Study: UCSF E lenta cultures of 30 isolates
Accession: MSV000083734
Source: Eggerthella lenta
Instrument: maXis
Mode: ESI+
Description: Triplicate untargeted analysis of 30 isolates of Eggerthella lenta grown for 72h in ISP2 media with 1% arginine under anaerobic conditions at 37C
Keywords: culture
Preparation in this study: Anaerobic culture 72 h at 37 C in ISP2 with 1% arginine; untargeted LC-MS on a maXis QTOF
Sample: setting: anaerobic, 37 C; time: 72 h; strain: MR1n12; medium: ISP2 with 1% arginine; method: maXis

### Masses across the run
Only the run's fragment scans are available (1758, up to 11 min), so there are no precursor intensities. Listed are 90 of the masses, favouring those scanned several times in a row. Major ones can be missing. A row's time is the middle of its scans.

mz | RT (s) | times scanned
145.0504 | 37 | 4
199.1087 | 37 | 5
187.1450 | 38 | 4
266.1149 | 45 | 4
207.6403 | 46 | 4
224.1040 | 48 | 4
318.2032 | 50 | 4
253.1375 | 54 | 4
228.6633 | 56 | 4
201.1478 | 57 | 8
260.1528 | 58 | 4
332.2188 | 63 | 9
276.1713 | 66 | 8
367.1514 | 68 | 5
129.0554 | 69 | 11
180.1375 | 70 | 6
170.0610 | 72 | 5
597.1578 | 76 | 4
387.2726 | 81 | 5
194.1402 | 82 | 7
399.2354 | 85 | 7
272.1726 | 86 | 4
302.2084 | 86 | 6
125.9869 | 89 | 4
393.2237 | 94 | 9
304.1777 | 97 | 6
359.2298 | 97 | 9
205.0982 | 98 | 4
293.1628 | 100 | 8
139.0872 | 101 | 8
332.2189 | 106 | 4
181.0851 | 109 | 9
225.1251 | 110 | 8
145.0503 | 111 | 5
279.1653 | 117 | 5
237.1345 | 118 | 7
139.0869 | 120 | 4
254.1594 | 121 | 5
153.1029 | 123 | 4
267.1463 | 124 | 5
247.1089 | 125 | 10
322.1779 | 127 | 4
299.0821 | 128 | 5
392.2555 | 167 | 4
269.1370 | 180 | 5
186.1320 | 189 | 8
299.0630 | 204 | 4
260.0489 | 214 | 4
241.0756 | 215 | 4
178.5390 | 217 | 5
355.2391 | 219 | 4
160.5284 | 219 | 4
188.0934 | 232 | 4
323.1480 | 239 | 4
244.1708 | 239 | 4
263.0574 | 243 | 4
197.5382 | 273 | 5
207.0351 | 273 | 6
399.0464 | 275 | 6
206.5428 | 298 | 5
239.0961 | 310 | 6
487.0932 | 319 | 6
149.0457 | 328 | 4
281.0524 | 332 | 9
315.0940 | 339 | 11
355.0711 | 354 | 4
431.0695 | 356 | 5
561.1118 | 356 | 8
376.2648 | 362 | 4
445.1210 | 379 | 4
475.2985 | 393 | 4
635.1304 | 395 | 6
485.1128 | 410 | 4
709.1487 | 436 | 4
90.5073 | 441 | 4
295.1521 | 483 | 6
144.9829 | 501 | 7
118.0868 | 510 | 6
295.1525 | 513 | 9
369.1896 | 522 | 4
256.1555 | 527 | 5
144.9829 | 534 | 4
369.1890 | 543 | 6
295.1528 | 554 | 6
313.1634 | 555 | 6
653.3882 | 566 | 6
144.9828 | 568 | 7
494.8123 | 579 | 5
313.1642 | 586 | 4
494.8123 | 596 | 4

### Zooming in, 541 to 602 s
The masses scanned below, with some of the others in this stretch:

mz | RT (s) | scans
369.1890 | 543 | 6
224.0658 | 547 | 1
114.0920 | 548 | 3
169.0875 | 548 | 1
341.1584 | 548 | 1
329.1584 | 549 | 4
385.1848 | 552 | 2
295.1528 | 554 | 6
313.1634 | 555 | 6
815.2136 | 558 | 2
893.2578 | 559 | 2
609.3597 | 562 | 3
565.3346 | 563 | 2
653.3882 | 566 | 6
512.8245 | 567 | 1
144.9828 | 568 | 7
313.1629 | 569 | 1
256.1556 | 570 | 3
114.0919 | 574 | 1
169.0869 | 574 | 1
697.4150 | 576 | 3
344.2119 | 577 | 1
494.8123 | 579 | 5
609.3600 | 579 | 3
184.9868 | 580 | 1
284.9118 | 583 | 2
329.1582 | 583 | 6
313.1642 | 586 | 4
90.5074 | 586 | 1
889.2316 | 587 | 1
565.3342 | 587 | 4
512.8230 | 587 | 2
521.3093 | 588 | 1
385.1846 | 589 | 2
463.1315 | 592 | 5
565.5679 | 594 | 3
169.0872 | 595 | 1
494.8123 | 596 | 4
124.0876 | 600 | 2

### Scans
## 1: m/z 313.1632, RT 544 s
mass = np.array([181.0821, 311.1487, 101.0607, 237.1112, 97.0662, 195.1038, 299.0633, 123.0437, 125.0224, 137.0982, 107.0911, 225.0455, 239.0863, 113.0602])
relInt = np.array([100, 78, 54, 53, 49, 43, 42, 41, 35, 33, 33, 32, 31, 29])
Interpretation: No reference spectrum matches. No formula scored well. Low-mass fragments fit 113.0602 C6H9O2+, 101.0607 C5H9O2+.

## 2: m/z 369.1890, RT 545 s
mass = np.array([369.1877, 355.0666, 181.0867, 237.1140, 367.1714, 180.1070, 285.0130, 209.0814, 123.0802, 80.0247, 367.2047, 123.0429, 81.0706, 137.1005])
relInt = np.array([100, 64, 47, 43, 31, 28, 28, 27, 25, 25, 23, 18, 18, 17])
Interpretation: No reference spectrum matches. No formula scored well. Low-mass fragments fit 81.0706 C6H9+.

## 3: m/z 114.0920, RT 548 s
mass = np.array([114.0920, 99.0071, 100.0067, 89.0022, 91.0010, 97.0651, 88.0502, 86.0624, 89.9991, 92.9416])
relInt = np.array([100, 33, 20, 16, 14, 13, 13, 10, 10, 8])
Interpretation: Ion formula C6H12NO+; adduct and structure open.

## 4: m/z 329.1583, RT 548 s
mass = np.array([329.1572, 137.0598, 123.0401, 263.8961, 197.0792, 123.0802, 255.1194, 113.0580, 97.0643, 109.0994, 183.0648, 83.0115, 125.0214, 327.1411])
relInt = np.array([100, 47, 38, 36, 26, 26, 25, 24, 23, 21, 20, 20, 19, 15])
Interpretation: Ion formula probably C14H26NaO7+. Another ion of the same compound would help confirm this. Estimated probability 0.75.
Peaks: m/z 83.0115 C2H4NaO2+; m/z 97.0643 C6H9O+; m/z 113.0580 C4H10NaO2+; m/z 123.0802 C8H11O+; m/z 125.0214 C4H6NaO3+; m/z 137.0598 C8H9O2+; m/z 197.0792 C8H14NaO4+ loss of C6H12O3; m/z 255.1194 C11H20NaO5+ loss of C3H6O2; m/z 329.1572 precursor

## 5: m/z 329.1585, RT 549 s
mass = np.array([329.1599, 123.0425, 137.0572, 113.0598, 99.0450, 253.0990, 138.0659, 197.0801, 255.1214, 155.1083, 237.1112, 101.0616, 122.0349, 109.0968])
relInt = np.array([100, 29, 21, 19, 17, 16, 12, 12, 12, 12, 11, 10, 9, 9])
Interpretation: Ion formula probably C14H26NaO7+. Another ion of the same compound would help confirm this. Estimated probability 0.76.
Peaks: m/z 99.0450 C5H7O2+; m/z 113.0598 C6H9O2+; m/z 123.0425 C5H8NaO2+; m/z 137.0572 C6H10NaO2+ loss of C8H16O5; m/z 197.0801 C8H14NaO4+ loss of C6H12O3; m/z 255.1214 C11H20NaO5+ loss of C3H6O2; m/z 329.1599 precursor

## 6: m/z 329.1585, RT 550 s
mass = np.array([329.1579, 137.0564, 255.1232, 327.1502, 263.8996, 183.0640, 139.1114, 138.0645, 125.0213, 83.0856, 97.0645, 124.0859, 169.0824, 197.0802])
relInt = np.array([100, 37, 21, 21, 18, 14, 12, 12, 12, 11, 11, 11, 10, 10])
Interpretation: Ion formula probably C14H26NaO7+. Another ion of the same compound would help confirm this.

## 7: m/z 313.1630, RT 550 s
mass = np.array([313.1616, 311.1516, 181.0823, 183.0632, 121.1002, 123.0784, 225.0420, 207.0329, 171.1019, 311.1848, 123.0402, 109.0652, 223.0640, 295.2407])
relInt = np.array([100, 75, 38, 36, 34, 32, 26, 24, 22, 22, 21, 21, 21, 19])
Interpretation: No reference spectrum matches. No formula scored well. Low-mass fragments fit 109.0652 C7H9O+.

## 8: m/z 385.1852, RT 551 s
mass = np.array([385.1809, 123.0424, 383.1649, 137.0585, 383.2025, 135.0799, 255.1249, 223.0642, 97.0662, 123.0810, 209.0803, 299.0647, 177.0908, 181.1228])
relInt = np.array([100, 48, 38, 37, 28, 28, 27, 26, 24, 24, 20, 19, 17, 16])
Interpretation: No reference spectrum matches. No formula scored well. Low-mass fragments fit 123.0810 C8H11O+.

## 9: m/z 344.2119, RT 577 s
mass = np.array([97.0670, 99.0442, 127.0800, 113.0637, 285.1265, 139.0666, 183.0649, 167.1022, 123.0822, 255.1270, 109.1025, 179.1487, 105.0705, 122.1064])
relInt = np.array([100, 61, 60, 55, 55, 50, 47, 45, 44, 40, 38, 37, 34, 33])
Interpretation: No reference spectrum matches. No formula scored well. Low-mass fragments fit 105.0705 C8H9+.

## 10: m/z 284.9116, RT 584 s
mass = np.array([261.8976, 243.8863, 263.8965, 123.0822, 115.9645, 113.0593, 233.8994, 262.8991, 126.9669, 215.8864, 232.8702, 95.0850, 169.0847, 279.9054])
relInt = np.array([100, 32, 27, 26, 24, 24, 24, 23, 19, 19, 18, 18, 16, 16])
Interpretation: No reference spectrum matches. No formula scored well.

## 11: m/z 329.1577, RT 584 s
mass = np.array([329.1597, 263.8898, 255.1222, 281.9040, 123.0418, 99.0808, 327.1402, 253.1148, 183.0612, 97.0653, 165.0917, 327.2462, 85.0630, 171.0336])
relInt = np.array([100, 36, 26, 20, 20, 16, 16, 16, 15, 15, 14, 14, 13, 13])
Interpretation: Ion formula probably C14H26NaO7+. Another ion of the same compound would help confirm this.

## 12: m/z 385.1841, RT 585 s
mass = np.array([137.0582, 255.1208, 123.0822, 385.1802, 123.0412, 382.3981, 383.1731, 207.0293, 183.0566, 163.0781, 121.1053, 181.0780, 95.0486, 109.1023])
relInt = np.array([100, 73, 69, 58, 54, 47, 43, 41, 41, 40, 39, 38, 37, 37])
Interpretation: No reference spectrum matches. No formula scored well. Low-mass fragments fit 109.1023 C8H13+.

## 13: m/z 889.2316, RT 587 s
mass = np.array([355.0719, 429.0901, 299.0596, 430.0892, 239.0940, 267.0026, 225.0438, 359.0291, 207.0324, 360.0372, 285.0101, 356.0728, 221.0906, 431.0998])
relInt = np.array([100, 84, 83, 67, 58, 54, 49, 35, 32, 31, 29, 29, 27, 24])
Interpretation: Likely siloxane background ion. This scan alone may not settle the call. Estimated probability 0.93.

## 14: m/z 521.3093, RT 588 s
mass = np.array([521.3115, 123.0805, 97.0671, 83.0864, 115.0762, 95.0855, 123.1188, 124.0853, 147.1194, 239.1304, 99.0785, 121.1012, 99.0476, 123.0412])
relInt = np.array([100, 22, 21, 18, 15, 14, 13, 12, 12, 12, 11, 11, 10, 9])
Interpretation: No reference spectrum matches. No formula scored well. Low-mass fragments fit 121.1012 C9H13+, 115.0762 C6H11O2+, 95.0855 C7H11+, 83.0864 C6H11+.

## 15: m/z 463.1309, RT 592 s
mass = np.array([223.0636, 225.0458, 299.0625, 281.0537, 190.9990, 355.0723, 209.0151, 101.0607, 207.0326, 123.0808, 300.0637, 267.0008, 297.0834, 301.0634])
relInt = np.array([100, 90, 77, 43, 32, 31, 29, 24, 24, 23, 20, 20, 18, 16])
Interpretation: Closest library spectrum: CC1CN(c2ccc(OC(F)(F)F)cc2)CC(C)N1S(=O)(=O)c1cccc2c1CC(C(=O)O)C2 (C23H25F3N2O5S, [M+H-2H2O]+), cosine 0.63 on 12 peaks; too weak to name it. No formula scored well. Low-mass fragments fit 101.0607 C5H9O2+.

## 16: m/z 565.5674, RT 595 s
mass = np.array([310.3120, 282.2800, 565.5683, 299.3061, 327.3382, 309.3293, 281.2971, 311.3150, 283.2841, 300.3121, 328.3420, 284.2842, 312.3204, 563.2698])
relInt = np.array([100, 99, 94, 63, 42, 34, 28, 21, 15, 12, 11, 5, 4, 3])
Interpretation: [M+H]+ of C36H72N2O2; probably N-[2-(hexadecanoylamino)ethyl]octadecanamide, CCCCCCCCCCCCCCCCCC(=O)NCCNC(=O)CCCCCCCCCCCCCCC or a near isomer. Estimated probability 0.72.
Peaks: m/z 281.2971 C18H37N2+; m/z 282.2800 C18H36NO+; m/z 299.3061 C18H39N2O+; m/z 310.3120 C20H40NO+; m/z 327.3382 C20H43N2O+; m/z 565.5683 precursor

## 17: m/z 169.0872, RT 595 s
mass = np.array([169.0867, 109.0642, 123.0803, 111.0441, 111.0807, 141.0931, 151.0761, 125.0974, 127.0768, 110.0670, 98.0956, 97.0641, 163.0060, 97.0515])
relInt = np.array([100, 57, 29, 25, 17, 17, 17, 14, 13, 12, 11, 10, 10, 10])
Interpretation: Ion formula probably C9H13O3+. Estimated probability 0.81.
Peaks: m/z 97.0641 C6H9O+ loss of C3H4O2; m/z 109.0642 C7H9O+ loss of C2H4O2; m/z 111.0441 C6H7O2+ loss of C3H6O; m/z 111.0807 C7H11O+ loss of C2H2O2; m/z 123.0803 C8H11O+ loss of CH2O2; m/z 151.0761 C9H11O2+ loss of H2O; m/z 169.0867 precursor
Possible structures for C9H12O3 [M+H]+ (probability): 3-acetyl-2-propan-2-yl-2H-furan-5-one, CC(=O)C1=CC(=O)OC1C(C)C 0.05; 2-(3-oxobutyl)cyclopentane-1,3-dione, CC(=O)CCC1C(=O)CCC1=O 0.04; 3-(3-methylbut-2-enyl)oxolane-2,5-dione, CC(C)=CCC1CC(=O)OC1=O 0.04; other 0.87

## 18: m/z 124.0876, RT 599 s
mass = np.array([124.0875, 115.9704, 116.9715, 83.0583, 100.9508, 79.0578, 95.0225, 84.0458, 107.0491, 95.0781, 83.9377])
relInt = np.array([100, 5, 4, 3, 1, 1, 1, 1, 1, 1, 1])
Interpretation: Ion formula probably C6H10N3+. This scan alone may not settle the call.

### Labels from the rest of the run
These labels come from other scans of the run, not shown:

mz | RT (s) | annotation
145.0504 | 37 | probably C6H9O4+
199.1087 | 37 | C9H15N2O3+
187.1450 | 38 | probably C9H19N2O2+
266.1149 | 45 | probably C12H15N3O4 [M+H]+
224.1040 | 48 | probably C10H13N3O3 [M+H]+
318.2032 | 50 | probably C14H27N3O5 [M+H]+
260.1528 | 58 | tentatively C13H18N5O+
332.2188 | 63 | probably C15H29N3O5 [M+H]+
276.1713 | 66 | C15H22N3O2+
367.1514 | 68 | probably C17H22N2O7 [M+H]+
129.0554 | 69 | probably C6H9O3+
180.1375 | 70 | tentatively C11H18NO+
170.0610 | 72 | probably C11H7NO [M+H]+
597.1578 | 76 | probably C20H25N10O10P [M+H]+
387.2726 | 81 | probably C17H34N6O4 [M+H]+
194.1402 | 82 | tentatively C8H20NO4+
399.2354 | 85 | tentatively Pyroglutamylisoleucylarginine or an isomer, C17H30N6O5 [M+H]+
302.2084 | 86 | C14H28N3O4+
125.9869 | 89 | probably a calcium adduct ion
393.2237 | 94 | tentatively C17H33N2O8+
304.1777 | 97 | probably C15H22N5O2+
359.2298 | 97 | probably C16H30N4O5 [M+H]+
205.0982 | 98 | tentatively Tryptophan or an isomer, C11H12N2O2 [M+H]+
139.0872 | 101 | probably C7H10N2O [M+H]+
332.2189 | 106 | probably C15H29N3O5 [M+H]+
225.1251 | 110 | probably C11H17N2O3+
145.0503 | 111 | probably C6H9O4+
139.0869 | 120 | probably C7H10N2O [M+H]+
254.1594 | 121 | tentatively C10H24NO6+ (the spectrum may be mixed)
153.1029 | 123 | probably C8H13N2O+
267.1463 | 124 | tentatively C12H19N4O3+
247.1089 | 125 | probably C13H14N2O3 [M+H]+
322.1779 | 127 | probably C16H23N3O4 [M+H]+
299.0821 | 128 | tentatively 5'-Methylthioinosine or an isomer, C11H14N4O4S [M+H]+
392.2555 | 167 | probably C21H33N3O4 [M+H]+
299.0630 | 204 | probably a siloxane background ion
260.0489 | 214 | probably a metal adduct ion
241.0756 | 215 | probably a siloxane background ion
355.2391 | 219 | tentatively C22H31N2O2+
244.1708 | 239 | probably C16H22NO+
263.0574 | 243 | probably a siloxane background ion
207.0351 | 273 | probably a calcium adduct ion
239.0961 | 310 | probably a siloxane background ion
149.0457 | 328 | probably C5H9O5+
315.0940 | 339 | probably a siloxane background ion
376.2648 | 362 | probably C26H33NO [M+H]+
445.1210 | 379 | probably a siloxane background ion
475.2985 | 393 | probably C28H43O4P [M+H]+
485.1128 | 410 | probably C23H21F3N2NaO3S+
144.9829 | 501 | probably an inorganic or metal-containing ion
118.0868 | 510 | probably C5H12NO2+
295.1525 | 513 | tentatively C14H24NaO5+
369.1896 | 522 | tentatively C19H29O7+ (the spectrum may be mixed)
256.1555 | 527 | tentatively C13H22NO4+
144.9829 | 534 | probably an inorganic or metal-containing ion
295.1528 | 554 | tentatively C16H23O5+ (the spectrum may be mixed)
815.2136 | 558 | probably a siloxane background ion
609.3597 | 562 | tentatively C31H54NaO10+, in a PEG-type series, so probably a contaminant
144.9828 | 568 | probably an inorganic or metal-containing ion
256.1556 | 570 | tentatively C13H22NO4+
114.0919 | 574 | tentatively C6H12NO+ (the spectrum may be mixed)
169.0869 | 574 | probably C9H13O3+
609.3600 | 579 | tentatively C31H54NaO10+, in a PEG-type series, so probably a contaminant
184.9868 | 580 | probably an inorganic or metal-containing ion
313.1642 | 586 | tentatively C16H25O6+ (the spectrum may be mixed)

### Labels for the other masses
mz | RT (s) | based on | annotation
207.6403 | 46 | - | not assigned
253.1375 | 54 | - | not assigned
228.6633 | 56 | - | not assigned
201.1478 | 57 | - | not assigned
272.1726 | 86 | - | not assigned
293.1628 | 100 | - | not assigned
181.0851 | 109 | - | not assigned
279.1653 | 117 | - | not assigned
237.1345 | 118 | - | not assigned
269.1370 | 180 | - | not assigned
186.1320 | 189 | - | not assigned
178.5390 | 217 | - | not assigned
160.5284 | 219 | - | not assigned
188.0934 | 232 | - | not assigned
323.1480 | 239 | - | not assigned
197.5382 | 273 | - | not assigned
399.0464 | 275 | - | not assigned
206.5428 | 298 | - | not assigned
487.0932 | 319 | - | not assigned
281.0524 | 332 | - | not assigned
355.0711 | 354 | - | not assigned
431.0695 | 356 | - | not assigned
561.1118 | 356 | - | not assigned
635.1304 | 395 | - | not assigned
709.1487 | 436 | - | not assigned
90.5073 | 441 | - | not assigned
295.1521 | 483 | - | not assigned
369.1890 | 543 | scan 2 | not assigned
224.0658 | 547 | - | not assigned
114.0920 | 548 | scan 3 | probably C6H12NO+
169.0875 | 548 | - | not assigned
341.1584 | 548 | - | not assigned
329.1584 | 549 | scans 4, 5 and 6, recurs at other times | tentatively C14H26NaO7+ (perhaps background, or a peak's tail)
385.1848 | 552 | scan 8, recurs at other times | not assigned (perhaps background, or a peak's tail)
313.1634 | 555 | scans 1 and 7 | not assigned
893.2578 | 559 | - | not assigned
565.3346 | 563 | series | likely an ethoxylated polymer, one of a series 44.026 Da apart in neutral mass
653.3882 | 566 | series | likely an ethoxylated polymer, one of a series 44.026 Da apart in neutral mass
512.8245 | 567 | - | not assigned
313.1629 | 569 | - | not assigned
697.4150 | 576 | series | likely an ethoxylated polymer, one of a series 44.026 Da apart in neutral mass
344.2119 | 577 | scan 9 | not assigned
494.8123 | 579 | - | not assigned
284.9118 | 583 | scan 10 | not assigned
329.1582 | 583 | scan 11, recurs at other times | tentatively C14H26NaO7+ (perhaps background, or a peak's tail)
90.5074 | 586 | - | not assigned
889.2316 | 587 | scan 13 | probably a siloxane background ion
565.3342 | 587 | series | likely an ethoxylated polymer, one of a series 44.026 Da apart in neutral mass
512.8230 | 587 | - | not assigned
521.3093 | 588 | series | likely an ethoxylated polymer, one of a series 44.026 Da apart in neutral mass
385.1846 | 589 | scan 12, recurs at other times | not assigned (perhaps background, or a peak's tail)
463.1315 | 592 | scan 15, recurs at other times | not assigned (perhaps background, or a peak's tail)
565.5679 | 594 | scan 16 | likely N-[2-(hexadecanoylamino)ethyl]octadecanamide or an isomer, C36H72N2O2 [M+H]+, usually a lab contaminant
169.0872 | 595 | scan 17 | tentatively C9H13O3+
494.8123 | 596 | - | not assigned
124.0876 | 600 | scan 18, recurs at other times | tentatively C6H10N3+ (perhaps background, or a peak's tail)